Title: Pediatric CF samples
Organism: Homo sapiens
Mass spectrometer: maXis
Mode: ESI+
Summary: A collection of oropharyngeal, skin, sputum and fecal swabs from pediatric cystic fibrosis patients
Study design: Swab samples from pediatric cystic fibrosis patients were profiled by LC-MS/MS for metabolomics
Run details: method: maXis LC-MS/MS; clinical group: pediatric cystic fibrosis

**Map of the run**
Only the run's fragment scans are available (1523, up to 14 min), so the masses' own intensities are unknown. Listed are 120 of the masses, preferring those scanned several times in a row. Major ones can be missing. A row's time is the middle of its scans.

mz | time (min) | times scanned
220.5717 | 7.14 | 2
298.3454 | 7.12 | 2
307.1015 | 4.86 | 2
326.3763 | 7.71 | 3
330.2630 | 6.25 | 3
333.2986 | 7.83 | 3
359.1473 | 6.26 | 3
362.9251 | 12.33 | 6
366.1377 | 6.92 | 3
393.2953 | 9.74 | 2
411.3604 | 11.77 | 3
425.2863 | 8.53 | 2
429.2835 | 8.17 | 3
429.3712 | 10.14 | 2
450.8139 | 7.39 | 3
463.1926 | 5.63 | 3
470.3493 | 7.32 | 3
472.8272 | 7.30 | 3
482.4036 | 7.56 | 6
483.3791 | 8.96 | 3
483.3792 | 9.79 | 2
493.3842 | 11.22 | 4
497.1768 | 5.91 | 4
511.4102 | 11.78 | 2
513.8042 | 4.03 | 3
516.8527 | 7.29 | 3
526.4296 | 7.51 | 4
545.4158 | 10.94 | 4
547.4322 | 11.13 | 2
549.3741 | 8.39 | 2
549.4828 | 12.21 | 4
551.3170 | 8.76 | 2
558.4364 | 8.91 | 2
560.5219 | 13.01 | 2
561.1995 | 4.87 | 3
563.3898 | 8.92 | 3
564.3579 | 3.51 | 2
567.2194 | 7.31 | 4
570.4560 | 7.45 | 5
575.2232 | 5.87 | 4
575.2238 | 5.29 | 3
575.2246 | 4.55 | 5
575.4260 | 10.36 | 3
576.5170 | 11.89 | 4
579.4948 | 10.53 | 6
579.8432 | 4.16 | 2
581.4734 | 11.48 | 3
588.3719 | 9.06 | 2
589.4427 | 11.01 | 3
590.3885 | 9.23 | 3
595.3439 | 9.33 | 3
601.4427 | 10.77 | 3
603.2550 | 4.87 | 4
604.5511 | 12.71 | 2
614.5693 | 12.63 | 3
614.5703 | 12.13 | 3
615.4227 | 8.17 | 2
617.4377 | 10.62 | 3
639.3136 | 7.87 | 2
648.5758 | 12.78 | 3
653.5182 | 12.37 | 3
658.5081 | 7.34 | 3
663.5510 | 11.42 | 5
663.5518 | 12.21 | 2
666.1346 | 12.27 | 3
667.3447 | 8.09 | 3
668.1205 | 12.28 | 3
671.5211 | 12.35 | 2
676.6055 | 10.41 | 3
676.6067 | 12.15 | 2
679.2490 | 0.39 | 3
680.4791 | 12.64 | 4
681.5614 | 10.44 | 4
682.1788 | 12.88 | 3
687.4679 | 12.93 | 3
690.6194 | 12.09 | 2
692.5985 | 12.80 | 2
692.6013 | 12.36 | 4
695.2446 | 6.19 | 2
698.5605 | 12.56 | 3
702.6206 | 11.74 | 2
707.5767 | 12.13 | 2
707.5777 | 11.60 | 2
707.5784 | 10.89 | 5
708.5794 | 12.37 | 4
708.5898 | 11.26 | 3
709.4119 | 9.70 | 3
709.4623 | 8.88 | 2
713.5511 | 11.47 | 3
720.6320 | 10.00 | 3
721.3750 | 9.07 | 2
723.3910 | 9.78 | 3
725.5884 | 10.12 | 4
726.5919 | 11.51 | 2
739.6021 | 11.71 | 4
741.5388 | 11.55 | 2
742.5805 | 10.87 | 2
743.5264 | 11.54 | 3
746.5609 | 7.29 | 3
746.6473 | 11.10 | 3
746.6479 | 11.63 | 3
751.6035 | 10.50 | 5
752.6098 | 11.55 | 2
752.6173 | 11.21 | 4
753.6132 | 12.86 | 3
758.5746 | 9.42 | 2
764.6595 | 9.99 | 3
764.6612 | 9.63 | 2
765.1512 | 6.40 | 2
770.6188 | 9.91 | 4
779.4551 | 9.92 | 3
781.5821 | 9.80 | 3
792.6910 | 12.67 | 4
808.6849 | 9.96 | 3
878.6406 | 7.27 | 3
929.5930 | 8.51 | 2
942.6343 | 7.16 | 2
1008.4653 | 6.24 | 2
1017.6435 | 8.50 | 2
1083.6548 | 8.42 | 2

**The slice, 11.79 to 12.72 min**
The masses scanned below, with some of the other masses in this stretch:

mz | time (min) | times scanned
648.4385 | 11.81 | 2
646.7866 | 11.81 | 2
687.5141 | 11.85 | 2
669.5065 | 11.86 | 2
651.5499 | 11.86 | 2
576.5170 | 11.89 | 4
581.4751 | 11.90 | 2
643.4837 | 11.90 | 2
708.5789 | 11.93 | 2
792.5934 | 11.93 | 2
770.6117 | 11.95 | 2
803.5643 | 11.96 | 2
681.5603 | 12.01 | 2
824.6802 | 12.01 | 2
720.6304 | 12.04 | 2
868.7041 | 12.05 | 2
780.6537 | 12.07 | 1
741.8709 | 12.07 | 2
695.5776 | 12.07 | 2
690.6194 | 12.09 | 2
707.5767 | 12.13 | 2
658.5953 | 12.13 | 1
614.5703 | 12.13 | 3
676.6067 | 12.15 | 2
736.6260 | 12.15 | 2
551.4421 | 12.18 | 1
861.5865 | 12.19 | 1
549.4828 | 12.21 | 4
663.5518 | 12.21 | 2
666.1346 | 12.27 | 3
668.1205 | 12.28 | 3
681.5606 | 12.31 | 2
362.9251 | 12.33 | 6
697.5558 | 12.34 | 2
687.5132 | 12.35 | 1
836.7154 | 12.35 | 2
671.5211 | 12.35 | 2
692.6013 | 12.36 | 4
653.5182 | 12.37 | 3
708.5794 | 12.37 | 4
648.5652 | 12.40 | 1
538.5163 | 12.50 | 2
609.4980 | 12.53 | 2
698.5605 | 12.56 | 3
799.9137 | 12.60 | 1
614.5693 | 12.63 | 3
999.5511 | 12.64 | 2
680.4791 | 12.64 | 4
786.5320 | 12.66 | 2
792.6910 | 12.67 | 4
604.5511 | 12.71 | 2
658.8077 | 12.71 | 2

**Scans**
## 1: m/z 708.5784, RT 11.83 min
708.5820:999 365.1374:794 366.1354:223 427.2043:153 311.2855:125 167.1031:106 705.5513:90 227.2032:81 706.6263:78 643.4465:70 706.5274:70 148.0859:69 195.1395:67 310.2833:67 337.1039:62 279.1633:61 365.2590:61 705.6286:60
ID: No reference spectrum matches. Formula: undetermined. Low-mass fragments fit 148.0859 C8H10N3+.

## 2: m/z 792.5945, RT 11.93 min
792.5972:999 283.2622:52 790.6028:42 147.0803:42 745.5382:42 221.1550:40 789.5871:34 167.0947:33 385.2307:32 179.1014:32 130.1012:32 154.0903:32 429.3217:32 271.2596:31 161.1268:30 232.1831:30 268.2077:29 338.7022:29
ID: Ion formula C44H83NNaO9+; adduct and structure open. Another ion of the same compound would help confirm this.

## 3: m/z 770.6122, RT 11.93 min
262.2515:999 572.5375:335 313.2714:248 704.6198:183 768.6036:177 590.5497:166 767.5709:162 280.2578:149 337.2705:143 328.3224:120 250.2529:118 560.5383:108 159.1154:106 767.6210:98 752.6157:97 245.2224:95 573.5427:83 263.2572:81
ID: Likely formula C44H83NO9 ([M+H]+, ion C44H84NO9+). Likely class: Sphingolipids.
Assigned peaks: 159.1154 C12H15+; 250.2529 C17H32N+; 262.2515 C18H32N+; 313.2714 C19H37O3+; 560.5383 C37H70NO2+; 572.5375 C38H70NO2+ (C6H14O7 lost); 590.5497 C38H72NO3+ (C6H12O6 lost)

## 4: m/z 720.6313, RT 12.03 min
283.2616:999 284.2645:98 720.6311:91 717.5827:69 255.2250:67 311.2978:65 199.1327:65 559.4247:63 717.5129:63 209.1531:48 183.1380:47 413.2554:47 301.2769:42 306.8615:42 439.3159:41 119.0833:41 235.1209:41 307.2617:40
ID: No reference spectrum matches. Formula candidates: C41H86NO8+ 0.48.

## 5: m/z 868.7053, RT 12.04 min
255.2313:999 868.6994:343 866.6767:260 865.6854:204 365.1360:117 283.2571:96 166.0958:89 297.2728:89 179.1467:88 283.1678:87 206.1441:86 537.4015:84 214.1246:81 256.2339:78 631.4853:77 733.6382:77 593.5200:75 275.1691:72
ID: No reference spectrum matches. Formula: undetermined.

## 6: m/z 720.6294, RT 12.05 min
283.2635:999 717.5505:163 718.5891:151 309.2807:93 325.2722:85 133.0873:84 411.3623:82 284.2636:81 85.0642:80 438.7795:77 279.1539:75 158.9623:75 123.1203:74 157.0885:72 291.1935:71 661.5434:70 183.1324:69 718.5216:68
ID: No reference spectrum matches. Formula: undetermined.

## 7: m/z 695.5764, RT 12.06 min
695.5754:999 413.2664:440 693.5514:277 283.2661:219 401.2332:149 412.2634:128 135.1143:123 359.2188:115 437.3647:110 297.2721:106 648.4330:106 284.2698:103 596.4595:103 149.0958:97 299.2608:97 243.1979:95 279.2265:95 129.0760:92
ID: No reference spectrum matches. Formula: undetermined. Low-mass fragments fit 149.0958 C10H13O+.

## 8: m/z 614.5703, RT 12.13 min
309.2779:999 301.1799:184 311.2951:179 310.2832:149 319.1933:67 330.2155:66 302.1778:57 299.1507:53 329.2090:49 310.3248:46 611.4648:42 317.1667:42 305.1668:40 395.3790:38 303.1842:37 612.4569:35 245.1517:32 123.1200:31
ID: Best ion formula, uncertain: C37H76NO5+.
Assigned peaks: 309.2779 C20H37O2+; 311.2951 C20H39O2+

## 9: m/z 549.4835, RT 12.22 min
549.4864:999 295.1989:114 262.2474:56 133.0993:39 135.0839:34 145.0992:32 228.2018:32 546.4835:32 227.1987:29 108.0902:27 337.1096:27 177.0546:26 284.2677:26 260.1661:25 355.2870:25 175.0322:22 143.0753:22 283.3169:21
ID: Best ion formula, uncertain: C33H66NaO4+. Another ion of the same compound would help confirm this.

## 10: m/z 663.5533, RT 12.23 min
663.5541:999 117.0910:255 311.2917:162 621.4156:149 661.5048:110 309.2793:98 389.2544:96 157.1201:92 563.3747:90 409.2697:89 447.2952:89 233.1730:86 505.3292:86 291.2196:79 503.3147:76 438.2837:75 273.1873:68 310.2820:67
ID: Best ion formula, uncertain: C41H75O6+.

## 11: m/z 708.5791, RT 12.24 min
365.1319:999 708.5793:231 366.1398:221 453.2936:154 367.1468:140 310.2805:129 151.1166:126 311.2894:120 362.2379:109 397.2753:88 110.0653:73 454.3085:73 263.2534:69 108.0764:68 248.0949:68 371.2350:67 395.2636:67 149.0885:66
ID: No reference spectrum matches. Formula: undetermined.

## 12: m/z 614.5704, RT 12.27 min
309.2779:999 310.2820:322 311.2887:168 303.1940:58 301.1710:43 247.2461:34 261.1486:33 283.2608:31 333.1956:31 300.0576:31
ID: Likely formula C37H72O5 ([M+NH4]+, ion C37H76NO5+).
Assigned peaks: 309.2779 C20H37O2+

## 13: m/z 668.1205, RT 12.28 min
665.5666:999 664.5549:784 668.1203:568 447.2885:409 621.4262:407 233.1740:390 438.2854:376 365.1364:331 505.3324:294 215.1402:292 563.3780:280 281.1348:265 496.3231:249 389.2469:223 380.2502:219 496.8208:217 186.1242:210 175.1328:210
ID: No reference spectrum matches. Formula: undetermined.

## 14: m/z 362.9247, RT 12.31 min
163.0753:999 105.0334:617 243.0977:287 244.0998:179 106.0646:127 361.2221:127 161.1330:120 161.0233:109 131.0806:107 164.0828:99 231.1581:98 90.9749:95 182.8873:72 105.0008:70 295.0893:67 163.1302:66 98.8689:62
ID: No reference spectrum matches. Formula: undetermined. Low-mass fragments fit 131.0806 C5H11N2O2+, 106.0646 C7H8N+.

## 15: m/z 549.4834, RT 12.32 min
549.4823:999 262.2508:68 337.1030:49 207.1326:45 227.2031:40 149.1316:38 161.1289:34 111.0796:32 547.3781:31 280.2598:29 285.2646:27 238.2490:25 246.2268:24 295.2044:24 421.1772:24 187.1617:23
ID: Best ion formula, uncertain: C33H66NaO4+. Another ion of the same compound would help confirm this.

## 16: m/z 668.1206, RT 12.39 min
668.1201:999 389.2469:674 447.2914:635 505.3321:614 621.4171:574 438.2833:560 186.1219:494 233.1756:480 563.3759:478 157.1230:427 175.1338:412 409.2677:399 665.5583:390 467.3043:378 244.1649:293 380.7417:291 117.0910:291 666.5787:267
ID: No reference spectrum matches. Formula: undetermined. Low-mass fragments fit 117.0910 C6H13O2+.

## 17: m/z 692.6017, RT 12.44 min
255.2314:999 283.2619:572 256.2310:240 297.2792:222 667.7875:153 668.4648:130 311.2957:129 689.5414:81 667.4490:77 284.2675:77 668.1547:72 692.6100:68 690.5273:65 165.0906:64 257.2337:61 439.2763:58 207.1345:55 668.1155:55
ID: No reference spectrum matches. Formula candidates: C39H82NO8+ 0.25.

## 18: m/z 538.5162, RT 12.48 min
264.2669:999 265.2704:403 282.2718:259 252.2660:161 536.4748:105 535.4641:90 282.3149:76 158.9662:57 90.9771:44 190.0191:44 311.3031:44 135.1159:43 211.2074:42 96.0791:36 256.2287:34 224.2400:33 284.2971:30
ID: Likely formula C34H67NO3 ([M+H]+, ion C34H68NO3+). A better scan would help confirm this.
Assigned peaks: 135.1159 C10H15+; 264.2669 C18H34N+; 282.3149 C19H40N+

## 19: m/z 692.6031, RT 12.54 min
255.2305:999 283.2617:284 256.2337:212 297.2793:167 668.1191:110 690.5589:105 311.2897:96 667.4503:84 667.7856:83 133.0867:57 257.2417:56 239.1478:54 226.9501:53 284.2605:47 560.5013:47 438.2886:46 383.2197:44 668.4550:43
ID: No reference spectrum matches. Formula candidates: C39H82NO8+ 0.17.

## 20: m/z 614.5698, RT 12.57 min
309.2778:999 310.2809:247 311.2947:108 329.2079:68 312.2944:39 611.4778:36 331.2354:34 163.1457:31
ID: Likely formula C37H72O5 ([M+NH4]+, ion C37H76NO5+).
Assigned peaks: 309.2778 C20H37O2+; 311.2947 C20H39O2+

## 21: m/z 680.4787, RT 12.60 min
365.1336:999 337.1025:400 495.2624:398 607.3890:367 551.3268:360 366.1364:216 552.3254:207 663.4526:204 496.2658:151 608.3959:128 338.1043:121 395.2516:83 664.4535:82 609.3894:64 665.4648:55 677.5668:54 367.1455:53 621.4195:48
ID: Best ion formula, uncertain: C42H67NO4P+. A better scan would help confirm this.

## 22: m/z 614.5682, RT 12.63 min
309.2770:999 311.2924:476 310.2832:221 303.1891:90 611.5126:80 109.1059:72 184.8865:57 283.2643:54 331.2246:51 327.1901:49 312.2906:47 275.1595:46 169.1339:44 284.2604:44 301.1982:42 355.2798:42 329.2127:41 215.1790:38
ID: Likely formula C37H72O5 ([M+NH4]+, ion C37H76NO5+). A better scan would help confirm this.
Assigned peaks: 309.2770 C20H37O2+; 311.2924 C20H39O2+

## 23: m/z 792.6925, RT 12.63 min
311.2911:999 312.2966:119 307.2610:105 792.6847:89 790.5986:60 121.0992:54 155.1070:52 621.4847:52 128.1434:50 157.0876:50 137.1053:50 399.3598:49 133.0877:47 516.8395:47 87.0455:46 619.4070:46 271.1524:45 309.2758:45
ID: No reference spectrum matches. Formula: undetermined. Low-mass fragments fit 155.1070 C9H15O2+, 128.1434 C8H18N+.

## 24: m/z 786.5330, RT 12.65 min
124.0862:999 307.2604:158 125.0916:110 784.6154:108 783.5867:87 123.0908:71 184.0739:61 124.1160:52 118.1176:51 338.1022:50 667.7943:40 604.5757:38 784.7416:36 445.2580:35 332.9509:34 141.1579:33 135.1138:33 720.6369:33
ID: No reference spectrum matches. Formula: undetermined. Low-mass fragments fit 124.0862 C6H10N3+, 123.0908 C7H11N2+.

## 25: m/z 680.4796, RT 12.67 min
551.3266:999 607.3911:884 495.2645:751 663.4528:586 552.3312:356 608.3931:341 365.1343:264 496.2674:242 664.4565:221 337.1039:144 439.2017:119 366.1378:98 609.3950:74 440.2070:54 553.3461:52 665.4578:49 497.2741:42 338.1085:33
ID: [M+NH4]+ of C42H63O4P, probably Tris(2,4-di-tert-butylphenyl)phosphate, CC(C)(C)c1ccc(OP(=O)(Oc2ccc(C(C)(C)C)cc2C(C)(C)C)Oc2ccc(C(C)(C)C)cc2C(C)(C)C)c(C(C)(C)C)c1.
Possible structures for C42H63O4P [M+NH4]+ (probability): Tris(2,4-di-tert-butylphenyl)phosphate, CC(C)(C)c1ccc(OP(=O)(Oc2ccc(C(C)(C)C)cc2C(C)(C)C)Oc2ccc(C(C)(C)C)cc2C(C)(C)C)c(C(C)(C)C)c1, p=0.79; none of these, p=0.21
Assigned peaks: 439.2017 C26H32O4P+; 495.2645 C30H40O4P+ (C12H27N lost); 551.3266 C34H48O4P+ (C8H19N lost); 607.3911 C38H56O4P+ (C4H11N lost); 663.4528 C42H64O4P+ (NH3 lost)

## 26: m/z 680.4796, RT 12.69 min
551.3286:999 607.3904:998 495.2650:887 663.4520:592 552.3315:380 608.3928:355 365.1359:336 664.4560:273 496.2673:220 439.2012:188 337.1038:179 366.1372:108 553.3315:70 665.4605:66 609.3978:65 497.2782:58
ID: [M+NH4]+ of C42H63O4P, probably Tris(2,4-di-tert-butylphenyl)phosphate, CC(C)(C)c1ccc(OP(=O)(Oc2ccc(C(C)(C)C)cc2C(C)(C)C)Oc2ccc(C(C)(C)C)cc2C(C)(C)C)c(C(C)(C)C)c1.
Possible structures for C42H63O4P [M+NH4]+ (probability): Tris(2,4-di-tert-butylphenyl)phosphate, CC(C)(C)c1ccc(OP(=O)(Oc2ccc(C(C)(C)C)cc2C(C)(C)C)Oc2ccc(C(C)(C)C)cc2C(C)(C)C)c(C(C)(C)C)c1, p=0.80; none of these, p=0.20
Assigned peaks: 439.2012 C26H32O4P+; 495.2650 C30H40O4P+ (C12H27N lost); 497.2782 C30H42O4P+ (C12H25N lost); 551.3286 C34H48O4P+ (C8H19N lost); 607.3904 C38H56O4P+ (C4H11N lost); 663.4520 C42H64O4P+ (NH3 lost)

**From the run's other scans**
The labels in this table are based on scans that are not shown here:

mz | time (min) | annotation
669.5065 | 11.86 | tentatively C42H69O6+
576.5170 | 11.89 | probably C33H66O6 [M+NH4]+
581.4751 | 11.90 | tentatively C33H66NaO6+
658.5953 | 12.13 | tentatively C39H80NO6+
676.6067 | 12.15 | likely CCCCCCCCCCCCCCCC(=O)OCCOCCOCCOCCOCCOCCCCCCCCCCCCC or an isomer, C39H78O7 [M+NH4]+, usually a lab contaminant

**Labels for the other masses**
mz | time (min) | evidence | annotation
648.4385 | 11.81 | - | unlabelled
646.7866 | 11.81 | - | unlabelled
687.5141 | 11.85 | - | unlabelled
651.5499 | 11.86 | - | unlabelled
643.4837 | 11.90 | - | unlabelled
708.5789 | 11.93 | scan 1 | unlabelled
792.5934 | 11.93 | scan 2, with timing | probably [M+Na]+ of the molecule that gives 770.6117 (C44H83NO9)
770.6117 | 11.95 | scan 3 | probably C44H83NO9 [M+H]+
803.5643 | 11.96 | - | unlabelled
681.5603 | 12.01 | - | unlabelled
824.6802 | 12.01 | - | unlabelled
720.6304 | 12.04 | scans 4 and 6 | unlabelled
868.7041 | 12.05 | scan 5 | unlabelled
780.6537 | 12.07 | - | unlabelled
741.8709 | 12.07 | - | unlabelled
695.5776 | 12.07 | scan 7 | unlabelled
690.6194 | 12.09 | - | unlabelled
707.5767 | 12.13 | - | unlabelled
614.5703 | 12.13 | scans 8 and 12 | probably C37H72O5 [M+NH4]+
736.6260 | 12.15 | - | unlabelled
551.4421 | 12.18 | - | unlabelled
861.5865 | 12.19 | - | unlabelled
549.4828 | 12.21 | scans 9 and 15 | tentatively C33H66NaO4+
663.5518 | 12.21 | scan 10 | tentatively C41H75O6+
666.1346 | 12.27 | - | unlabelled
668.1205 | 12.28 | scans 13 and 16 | unlabelled
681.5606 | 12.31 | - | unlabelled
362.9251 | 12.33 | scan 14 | unlabelled
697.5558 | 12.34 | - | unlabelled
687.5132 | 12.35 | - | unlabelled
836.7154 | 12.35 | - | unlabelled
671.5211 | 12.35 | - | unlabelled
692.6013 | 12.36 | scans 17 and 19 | unlabelled
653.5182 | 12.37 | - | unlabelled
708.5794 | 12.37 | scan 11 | unlabelled
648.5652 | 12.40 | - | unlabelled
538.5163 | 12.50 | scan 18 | probably C34H67NO3 [M+H]+
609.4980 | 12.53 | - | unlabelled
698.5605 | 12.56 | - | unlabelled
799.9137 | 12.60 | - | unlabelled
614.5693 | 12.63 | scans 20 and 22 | probably C37H72O5 [M+NH4]+
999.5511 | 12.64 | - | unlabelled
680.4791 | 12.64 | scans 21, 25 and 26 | likely Tris(2,4-di-tert-butylphenyl)phosphate, C42H63O4P [M+NH4]+, usually a lab contaminant
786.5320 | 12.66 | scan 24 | unlabelled
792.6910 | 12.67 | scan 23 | unlabelled
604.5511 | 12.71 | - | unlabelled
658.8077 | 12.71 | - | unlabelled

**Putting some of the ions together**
- At 11.95 min, 2 masses probably come from one molecule, C44H83NO9: 770.6117 [M+H]+ and 792.5934 [M+Na]+.